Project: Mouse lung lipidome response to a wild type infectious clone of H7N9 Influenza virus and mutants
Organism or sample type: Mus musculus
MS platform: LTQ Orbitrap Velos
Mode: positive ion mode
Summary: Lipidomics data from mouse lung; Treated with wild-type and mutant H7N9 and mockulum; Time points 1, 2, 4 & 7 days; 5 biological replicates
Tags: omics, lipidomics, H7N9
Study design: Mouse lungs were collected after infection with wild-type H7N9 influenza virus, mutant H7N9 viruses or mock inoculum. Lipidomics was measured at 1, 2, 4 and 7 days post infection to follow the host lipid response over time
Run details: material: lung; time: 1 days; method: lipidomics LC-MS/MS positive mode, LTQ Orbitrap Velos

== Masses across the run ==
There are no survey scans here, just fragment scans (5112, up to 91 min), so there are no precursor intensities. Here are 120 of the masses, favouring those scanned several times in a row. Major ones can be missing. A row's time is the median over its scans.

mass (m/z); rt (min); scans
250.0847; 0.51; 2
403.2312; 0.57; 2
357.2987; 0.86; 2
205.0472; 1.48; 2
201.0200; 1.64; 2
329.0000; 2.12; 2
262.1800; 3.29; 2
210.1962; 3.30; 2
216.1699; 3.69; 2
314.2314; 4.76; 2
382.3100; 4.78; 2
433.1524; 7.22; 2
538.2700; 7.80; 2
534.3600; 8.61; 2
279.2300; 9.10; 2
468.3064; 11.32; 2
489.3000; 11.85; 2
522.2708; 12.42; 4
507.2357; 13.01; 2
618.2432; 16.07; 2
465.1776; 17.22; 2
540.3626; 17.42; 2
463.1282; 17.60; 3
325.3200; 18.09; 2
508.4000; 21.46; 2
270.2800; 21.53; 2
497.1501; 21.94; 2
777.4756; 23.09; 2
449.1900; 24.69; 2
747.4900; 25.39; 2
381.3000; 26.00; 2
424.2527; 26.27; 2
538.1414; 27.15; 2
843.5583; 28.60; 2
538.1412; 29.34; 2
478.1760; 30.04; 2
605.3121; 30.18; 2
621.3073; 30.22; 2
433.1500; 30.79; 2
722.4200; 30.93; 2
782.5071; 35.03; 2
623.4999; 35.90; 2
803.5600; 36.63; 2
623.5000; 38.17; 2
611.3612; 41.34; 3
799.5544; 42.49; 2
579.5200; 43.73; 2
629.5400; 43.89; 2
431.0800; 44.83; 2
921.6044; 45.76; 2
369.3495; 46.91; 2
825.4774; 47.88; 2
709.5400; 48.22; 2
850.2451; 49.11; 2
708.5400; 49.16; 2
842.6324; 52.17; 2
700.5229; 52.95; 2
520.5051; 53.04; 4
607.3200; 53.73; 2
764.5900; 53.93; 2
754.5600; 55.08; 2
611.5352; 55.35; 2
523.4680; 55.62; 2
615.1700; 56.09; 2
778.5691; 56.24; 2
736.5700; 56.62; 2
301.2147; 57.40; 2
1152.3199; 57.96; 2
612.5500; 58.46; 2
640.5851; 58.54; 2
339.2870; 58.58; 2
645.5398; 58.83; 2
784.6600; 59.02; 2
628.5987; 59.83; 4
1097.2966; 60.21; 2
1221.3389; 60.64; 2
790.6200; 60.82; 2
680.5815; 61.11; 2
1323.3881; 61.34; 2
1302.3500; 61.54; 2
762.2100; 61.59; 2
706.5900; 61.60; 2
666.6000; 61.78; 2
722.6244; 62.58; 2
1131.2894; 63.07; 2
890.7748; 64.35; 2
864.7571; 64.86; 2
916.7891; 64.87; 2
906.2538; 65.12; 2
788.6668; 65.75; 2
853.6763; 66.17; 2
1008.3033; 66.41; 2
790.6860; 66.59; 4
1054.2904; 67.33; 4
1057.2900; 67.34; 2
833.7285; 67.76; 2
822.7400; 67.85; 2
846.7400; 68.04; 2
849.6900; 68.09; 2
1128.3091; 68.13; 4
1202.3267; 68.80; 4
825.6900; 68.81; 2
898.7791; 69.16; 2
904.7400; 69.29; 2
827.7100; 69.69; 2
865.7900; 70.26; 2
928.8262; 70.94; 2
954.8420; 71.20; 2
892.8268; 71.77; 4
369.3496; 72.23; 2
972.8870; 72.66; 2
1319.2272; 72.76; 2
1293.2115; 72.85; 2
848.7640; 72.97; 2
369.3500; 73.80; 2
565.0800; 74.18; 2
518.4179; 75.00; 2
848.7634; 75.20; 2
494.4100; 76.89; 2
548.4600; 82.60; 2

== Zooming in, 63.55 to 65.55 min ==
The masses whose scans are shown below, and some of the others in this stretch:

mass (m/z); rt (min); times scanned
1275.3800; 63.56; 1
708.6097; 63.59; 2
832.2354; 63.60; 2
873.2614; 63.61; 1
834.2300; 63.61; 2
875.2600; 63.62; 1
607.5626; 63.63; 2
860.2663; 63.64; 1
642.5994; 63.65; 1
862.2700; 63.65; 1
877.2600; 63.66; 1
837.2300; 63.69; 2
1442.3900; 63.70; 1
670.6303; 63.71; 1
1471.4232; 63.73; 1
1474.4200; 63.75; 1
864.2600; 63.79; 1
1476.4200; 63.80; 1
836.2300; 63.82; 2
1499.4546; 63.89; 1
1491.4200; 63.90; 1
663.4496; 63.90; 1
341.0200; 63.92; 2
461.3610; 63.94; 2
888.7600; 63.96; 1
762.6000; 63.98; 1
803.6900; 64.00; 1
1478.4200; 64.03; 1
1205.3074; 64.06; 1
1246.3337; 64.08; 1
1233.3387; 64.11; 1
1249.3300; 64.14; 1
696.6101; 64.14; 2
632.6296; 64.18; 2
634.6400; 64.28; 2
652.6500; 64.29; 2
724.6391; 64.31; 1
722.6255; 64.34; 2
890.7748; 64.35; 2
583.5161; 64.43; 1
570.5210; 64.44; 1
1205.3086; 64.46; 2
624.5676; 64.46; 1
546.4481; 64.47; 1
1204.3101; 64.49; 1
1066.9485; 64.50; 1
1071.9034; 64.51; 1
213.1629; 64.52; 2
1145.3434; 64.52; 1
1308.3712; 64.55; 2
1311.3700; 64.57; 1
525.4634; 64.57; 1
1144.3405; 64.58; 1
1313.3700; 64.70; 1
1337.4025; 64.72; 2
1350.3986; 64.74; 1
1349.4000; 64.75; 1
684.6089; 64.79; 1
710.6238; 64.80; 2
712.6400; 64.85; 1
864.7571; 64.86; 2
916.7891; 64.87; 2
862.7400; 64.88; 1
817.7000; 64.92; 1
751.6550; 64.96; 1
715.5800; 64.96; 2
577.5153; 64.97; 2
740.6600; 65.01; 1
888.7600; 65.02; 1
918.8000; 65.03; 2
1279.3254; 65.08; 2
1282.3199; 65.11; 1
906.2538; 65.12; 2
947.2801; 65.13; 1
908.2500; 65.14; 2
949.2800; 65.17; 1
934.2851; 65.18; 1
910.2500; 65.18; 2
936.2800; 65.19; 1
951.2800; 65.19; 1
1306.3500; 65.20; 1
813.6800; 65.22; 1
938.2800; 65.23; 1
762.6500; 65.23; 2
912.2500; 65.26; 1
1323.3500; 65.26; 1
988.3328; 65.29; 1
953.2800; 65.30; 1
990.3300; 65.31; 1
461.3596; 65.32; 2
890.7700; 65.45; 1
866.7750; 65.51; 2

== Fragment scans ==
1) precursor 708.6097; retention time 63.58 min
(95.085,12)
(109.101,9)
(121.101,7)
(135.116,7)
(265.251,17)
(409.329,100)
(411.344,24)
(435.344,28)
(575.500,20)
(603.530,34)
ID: Level 3: TG 40:2 | C43H78O6 | [M+NH4]+.
Fragment ions:
  95.085 = C7H11+
  109.101 = C8H13+
  121.101 = C9H13+
  135.116 = C10H15+
  265.251 = C18H33O+
  409.329 = C25H45O4+
  411.344 = C25H47O4+
  435.344 = C27H47O4+
  575.500 = C37H67O4+
  603.530 = C39H71O4+

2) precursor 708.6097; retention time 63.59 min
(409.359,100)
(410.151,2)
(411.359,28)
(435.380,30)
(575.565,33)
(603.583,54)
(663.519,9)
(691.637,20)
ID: Composition C43H82NO6+; not identified further. This scan alone may not settle the call.

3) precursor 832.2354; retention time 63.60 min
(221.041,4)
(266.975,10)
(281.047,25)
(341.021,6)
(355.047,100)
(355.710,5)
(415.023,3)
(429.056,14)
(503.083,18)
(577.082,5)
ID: Reads as siloxane background ion. This scan alone may not settle the call. Confidence 0.93.

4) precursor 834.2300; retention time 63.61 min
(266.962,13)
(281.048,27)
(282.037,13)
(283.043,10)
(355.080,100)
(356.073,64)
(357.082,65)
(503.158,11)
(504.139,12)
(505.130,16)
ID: Reads as siloxane background ion. This scan alone may not settle the call. Confidence 0.93.

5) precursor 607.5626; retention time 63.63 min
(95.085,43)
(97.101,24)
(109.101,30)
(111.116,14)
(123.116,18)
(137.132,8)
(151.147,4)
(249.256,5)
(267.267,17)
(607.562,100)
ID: Composition C39H75O4+; not identified further. Confidence 1.00.
Fragment ions:
  95.085 = C7H11+
  97.101 = C7H13+
  109.101 = C8H13+
  111.116 = C8H15+
  123.116 = C9H15+
  137.132 = C10H17+
  151.147 = C11H19+
  249.256 = C18H33+
  267.267 = C18H35O+
  607.562 = C39H75O4+ (precursor)

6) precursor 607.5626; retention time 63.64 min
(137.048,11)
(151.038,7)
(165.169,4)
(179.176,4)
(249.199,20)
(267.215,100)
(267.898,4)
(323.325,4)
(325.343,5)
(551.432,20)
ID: Composition C39H75O4+; not identified further. This scan alone may not settle the call.

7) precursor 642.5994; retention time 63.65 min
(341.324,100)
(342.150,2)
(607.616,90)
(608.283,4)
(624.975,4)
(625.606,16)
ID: Composition C39H80NO5+; not identified further. Some main peaks are unassigned, so the spectrum may be mixed.

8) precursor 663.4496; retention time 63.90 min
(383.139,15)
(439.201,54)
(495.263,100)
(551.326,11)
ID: [M+H]+ of C42H63O4P; probably Tris(2,4-di-tert-butylphenyl)phosphate, CC(C)(C)c1ccc(OP(=O)(Oc2ccc(C(C)(C)C)cc2C(C)(C)C)Oc2ccc(C(C)(C)C)cc2C(C)(C)C)c(C(C)(C)C)c1 or a near isomer. Confidence 0.83. Class: Organic phosphoric acids and derivatives.
Fragment ions:
  383.139 = C22H24O4P+
  439.201 = C26H32O4P+
  495.263 = C30H40O4P+
  551.326 = C34H48O4P+
Structure candidates for C42H63O4P [M+H]+, most likely first:
  Tris(2,4-di-tert-butylphenyl)phosphate, CC(C)(C)c1ccc(OP(=O)(Oc2ccc(C(C)(C)C)cc2C(C)(C)C)Oc2ccc(C(C)(C)C)cc2C(C)(C)C)c(C(C)(C)C)c1, p=0.43
  tris(3,5-ditert-butylphenyl) phosphate, CC(C)(C)c1cc(OP(=O)(Oc2cc(C(C)(C)C)cc(C(C)(C)C)c2)Oc2cc(C(C)(C)C)cc(C(C)(C)C)c2)cc(C(C)(C)C)c1, p=0.03
  other, p=0.54

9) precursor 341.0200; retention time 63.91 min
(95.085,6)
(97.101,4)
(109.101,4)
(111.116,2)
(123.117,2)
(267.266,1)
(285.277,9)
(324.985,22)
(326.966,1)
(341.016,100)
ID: By mass alone: 123.117 C9H15+, 111.116 C8H15+, 109.101 C8H13+, 97.101 C7H13+, 95.085 C7H11+.

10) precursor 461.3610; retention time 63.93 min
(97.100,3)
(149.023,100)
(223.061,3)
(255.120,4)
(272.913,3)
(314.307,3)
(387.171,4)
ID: Ion C29H49O4+, likely [M+H]+ of C29H48O4; structure open. Confidence 0.91. Class: Benzene and substituted derivatives.
Fragment ions:
  149.023 = C8H5O3+
Structure candidates for C29H48O4 [M+H]+, most likely first:
  1-O-decyl 2-O-undecyl benzene-1,2-dicarboxylate, CCCCCCCCCCCOC(=O)c1ccccc1C(=O)OCCCCCCCCCC, p=0.16
  2-henicosoxycarbonylbenzoic acid, CCCCCCCCCCCCCCCCCCCCCOC(=O)c1ccccc1C(=O)O, p=0.10
  2-O-heptan-2-yl 1-O-tetradecyl benzene-1,2-dicarboxylate, CCCCCCCCCCCCCCOC(=O)c1ccccc1C(=O)OC(C)CCCCC, p=0.03
  other, p=0.71

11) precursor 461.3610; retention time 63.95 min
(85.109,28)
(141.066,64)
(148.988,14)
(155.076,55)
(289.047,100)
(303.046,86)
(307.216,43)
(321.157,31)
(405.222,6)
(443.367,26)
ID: Composition C29H49O4+; not identified further. This scan alone may not settle the call. Some main peaks are unassigned, so the spectrum may be mixed.

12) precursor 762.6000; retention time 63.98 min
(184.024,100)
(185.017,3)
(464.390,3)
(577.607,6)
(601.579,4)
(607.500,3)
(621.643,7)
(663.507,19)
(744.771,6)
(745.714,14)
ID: Tentatively the lipid PC 34:0 (C42H84NO8P, [M+H]+). This scan alone may not settle the call. Confidence 0.54.
Fragment ions:
  184.024 = C7H6NO5+
  663.507 = C40H72O5P+

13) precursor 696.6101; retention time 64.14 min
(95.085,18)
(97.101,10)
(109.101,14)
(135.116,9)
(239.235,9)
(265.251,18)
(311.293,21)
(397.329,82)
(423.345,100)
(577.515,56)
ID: [M+NH4]+ of TG 39:1, C42H78O6 (rule-based lipid annotation).
Fragment ions:
  95.085 = C7H11+
  97.101 = C7H13+
  109.101 = C8H13+
  135.116 = C10H15+
  239.235 = C16H31O+
  265.251 = C18H33O+
  311.293 = C20H39O2+
  397.329 = C24H45O4+
  423.345 = C26H47O4+
  577.515 = C37H69O4+

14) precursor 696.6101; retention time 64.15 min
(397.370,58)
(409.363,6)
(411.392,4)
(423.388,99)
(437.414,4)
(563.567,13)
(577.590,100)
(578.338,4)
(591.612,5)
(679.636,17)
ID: Composition C42H82NO6+; not identified further. This scan alone may not settle the call.

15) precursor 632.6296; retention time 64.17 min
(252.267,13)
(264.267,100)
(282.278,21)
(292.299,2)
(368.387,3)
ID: [M+H-H2O]+ of Cer 18:1;O2/24:0, C42H83NO3 (rule-based lipid annotation).
Fragment ions:
  252.267 = C17H34N+
  264.267 = C18H34N+
  282.278 = C18H36NO+

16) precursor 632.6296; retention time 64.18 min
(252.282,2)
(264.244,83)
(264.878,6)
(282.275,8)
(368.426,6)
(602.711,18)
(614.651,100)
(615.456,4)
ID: Composition C42H82NO2+; not identified further. This scan alone may not settle the call. Some main peaks are unassigned, so the spectrum may be mixed.

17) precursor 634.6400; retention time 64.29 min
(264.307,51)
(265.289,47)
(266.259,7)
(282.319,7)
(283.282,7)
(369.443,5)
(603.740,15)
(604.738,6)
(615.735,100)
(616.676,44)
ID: Reads as inorganic or metal-containing ion. This scan alone may not settle the call. Confidence 0.78.

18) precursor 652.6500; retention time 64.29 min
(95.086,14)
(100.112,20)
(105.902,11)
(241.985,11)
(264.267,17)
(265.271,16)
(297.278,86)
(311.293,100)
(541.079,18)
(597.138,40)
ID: By mass alone: 100.112 C6H14N+, 95.086 C7H11+.

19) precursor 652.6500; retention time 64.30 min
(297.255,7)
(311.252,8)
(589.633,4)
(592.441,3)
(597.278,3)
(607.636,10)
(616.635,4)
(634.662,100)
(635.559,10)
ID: Reads as inorganic or metal-containing ion. Confidence 0.80.

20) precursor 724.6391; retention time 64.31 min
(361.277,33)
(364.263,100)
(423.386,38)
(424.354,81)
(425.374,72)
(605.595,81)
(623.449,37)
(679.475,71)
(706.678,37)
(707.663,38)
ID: Ion formula probably C44H86NO6+. This scan alone may not settle the call.

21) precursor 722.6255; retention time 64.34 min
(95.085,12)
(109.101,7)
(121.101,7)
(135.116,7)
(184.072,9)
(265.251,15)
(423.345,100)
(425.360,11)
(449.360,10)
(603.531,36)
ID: Ion C44H84NO6+, likely [M+NH4]+ of C44H80O6; structure open. Confidence 0.96. Class: Glycerolipids.
Fragment ions:
  95.085 = C7H11+
  109.101 = C8H13+
  121.101 = C9H13+
  135.116 = C10H15+
  265.251 = C18H33O+
  423.345 = C26H47O4+
  425.360 = C26H49O4+
  449.360 = C28H49O4+
  603.531 = C39H71O4+

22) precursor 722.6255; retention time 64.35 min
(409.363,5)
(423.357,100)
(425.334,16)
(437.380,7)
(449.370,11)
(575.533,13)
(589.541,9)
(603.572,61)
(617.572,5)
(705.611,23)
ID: Composition C44H84NO6+; not identified further. This scan alone may not settle the call.

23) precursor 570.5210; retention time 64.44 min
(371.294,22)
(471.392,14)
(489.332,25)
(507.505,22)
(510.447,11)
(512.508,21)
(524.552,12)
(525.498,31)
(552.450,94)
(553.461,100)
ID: Ion formula probably C38H68NO2+. This scan alone may not settle the call. Some main peaks are unassigned, so the spectrum may be mixed.

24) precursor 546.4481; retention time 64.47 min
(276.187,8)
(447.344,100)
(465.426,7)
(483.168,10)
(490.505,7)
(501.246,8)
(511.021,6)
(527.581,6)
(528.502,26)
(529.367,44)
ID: Ion formula probably C34H60NO4+. Confidence 0.78.
Fragment ions:
  447.344 = C28H47O4+ loss of C6H13N

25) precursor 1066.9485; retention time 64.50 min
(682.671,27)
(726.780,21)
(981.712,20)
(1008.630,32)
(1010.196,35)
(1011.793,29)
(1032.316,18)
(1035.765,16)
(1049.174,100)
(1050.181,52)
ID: Composition C72H124NO4+; not identified further. This ion alone may not settle the call.

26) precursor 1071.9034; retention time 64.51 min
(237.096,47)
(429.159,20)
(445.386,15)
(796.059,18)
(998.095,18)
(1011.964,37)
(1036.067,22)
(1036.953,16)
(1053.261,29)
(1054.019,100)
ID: Composition C72H120NaO4+; not identified further. This ion alone may not settle the call. Some main peaks are unassigned, so the spectrum may be mixed.

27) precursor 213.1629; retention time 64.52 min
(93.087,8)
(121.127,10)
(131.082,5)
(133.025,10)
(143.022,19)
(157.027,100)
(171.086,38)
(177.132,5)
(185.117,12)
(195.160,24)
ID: Ion formula probably C16H21+. This scan alone may not settle the call. Some main peaks are unassigned, so the spectrum may be mixed.

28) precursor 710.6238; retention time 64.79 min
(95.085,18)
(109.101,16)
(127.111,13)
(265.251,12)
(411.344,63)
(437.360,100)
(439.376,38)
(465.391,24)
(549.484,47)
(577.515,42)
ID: [M+NH4]+ of TG 40:1, C43H80O6 (rule-based lipid annotation).
Fragment ions:
  95.085 = C7H11+
  109.101 = C8H13+
  127.111 = C8H15O+
  265.251 = C18H33O+
  411.344 = C25H47O4+
  437.360 = C27H49O4+
  439.376 = C27H51O4+
  465.391 = C29H53O4+
  549.484 = C35H65O4+
  577.515 = C37H69O4+

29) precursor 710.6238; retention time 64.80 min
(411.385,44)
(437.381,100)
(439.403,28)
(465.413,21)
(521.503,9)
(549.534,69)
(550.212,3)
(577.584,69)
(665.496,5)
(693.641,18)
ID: Composition C43H84NO6+; not identified further. This scan alone may not settle the call.

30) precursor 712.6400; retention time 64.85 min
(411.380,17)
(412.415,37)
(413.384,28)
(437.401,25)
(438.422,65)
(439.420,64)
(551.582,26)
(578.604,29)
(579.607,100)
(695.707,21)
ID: Ion formula probably C43H86NO6+.

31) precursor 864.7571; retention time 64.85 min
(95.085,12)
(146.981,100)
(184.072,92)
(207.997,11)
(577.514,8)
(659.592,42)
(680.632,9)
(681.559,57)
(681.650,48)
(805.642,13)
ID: By mass alone: 95.085 C7H11+.

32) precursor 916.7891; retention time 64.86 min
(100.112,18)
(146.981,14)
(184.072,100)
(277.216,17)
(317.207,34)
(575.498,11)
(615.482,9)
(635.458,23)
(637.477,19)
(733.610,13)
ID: By mass alone: 100.112 C6H14N+.

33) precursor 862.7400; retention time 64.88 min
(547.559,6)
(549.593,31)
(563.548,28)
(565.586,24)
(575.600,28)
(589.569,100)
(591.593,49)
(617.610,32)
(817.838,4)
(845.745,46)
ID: Ion formula probably C53H100NO7+. This scan alone may not settle the call. Confidence 0.78.
Fragment ions:
  549.593 = C38H77O+
  845.745 = C53H99NO6+•

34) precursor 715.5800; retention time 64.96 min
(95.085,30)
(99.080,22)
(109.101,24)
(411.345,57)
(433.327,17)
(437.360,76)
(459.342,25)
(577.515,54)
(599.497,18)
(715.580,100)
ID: Ion C43H80NaO6+, likely [M+Na]+ of C43H80O6; structure open. Confidence 0.99.
Fragment ions:
  95.085 = C7H11+
  99.080 = C6H11O+
  109.101 = C8H13+
  433.327 = C25H46NaO4+
  459.342 = C27H48NaO4+
  599.497 = C37H68NaO4+
  715.580 = C43H80NaO6+ (precursor)

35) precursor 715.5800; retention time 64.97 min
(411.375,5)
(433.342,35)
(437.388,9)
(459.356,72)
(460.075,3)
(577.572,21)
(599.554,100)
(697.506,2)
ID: Composition C43H80NaO6+; not identified further. This scan alone may not settle the call.

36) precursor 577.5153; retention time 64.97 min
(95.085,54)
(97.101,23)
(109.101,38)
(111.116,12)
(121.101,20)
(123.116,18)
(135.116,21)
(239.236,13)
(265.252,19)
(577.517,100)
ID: Composition C37H69O4+; not identified further. Confidence 1.00. Class: Glycerolipids.
Fragment ions:
  95.085 = C7H11+
  97.101 = C7H13+
  109.101 = C8H13+
  111.116 = C8H15+
  121.101 = C9H13+
  123.116 = C9H15+
  135.116 = C10H15+
  239.236 = C16H31O+
  265.252 = C18H33O+
  577.517 = C37H69O4+ (precursor)

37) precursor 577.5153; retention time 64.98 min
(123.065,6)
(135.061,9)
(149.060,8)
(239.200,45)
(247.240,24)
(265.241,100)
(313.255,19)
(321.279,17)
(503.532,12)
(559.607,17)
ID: Ion formula probably C37H69O4+.

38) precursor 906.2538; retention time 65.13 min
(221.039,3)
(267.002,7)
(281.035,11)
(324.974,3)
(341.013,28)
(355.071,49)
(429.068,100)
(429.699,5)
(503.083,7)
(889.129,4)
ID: Reads as siloxane background ion. This scan alone may not settle the call. Confidence 0.93.

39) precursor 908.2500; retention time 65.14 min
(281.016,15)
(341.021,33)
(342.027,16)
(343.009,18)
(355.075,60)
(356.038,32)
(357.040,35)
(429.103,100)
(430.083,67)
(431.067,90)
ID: Reads as siloxane background ion. This scan alone may not settle the call. Confidence 0.93.

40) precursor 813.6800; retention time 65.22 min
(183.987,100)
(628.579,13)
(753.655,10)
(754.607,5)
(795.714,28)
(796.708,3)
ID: Ion formula probably C47H94N2O6P+.

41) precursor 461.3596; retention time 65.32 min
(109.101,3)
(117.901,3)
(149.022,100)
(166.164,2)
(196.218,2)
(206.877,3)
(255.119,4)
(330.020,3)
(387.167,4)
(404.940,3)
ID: Ion C29H49O4+, likely [M+H]+ of C29H48O4; structure open. Confidence 0.89. Class: Benzene and substituted derivatives.
Fragment ions:
  149.022 = C8H5O3+
Structure candidates for C29H48O4 [M+H]+, most likely first:
  1-O-decyl 2-O-undecyl benzene-1,2-dicarboxylate, CCCCCCCCCCCOC(=O)c1ccccc1C(=O)OCCCCCCCCCC, p=0.16
  2-henicosoxycarbonylbenzoic acid, CCCCCCCCCCCCCCCCCCCCCOC(=O)c1ccccc1C(=O)O, p=0.10
  2-O-heptan-2-yl 1-O-tetradecyl benzene-1,2-dicarboxylate, CCCCCCCCCCCCCCOC(=O)c1ccccc1C(=O)OC(C)CCCCC, p=0.03
  other, p=0.71

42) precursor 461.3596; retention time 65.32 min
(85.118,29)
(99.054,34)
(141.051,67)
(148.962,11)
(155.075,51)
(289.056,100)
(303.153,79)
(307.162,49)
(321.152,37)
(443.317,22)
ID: Composition C29H49O4+; not identified further. This scan alone may not settle the call. Some main peaks are unassigned, so the spectrum may be mixed.

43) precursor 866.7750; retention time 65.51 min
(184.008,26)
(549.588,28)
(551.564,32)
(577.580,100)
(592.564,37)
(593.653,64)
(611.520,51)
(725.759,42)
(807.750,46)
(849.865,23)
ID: Ion formula probably C53H104NO7+. This ion alone may not settle the call.

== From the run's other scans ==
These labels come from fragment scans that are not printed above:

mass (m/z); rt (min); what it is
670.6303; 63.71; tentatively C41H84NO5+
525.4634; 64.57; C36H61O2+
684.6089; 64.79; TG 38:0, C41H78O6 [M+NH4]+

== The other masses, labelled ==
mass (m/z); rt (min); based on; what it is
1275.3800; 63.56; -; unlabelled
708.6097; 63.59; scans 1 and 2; TG 40:2, C43H78O6 [M+NH4]+
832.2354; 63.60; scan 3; probably a siloxane background ion
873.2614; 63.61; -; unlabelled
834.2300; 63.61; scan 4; probably a siloxane background ion
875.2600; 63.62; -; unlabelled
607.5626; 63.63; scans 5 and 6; C39H75O4+
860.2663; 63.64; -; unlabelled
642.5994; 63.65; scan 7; probably C39H80NO5+ (the spectrum may be mixed)
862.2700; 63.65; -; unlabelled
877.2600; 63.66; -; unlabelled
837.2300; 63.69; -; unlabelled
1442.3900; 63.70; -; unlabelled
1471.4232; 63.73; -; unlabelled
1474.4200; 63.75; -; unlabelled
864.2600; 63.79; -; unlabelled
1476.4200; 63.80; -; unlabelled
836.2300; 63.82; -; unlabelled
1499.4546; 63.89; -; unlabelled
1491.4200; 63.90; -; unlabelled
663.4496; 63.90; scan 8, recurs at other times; likely Tris(2,4-di-tert-butylphenyl)phosphate or an isomer, C42H63O4P [M+H]+, usually a lab contaminant (perhaps background, or a peak's tail)
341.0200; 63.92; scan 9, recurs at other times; unlabelled (perhaps background, or a peak's tail)
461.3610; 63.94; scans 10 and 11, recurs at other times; probably C29H48O4 [M+H]+ (perhaps background, or a peak's tail)
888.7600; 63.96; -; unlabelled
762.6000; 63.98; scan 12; tentatively PC 34:0, C42H84NO8P [M+H]+
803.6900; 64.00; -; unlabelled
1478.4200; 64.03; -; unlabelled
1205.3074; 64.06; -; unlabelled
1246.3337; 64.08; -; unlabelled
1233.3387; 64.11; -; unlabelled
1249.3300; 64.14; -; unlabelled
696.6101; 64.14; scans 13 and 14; TG 39:1, C42H78O6 [M+NH4]+
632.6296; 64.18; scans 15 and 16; Cer 18:1;O2/24:0, C42H83NO3 [M+H-H2O]+
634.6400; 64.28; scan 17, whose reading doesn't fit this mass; unlabelled
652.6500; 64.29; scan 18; unlabelled
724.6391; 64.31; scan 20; tentatively C44H86NO6+
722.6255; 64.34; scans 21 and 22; probably C44H80O6 [M+NH4]+
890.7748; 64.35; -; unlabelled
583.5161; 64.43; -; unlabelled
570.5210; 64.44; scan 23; tentatively C38H68NO2+ (the spectrum may be mixed)
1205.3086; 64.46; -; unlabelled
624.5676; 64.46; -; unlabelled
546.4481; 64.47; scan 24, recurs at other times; tentatively C34H60NO4+ (perhaps background, or a peak's tail)
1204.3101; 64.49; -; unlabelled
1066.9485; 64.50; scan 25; probably C72H124NO4+
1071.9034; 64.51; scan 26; probably C72H120NaO4+ (the spectrum may be mixed)
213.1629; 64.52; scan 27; tentatively C16H21+ (the spectrum may be mixed)
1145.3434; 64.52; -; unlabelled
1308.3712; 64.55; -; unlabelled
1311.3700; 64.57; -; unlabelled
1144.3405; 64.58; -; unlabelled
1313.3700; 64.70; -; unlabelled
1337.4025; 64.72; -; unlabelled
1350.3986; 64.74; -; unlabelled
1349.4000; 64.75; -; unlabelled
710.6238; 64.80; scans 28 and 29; TG 40:1, C43H80O6 [M+NH4]+
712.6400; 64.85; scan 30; tentatively C43H86NO6+
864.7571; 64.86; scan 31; unlabelled
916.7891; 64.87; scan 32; unlabelled
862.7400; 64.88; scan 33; tentatively C53H100NO7+
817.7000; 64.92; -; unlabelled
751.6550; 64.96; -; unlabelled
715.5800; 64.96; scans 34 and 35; probably C43H80O6 [M+Na]+
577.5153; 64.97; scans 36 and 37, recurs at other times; C37H69O4+ (perhaps background, or a peak's tail)
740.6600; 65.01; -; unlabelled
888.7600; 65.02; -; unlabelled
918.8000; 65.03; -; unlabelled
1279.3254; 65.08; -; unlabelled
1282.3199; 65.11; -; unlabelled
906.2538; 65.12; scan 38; probably a siloxane background ion
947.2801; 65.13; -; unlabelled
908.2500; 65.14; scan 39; probably a siloxane background ion
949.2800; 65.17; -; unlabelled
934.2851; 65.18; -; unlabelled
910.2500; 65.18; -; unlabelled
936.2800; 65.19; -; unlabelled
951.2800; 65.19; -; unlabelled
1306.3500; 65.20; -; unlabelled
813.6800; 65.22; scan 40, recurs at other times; tentatively C47H94N2O6P+ (perhaps background, or a peak's tail)
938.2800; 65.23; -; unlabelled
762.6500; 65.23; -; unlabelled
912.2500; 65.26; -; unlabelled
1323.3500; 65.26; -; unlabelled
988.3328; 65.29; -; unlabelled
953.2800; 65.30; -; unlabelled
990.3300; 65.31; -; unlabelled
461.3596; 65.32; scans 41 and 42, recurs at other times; probably C29H48O4 [M+H]+ (perhaps background, or a peak's tail)
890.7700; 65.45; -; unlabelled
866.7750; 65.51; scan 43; tentatively C53H104NO7+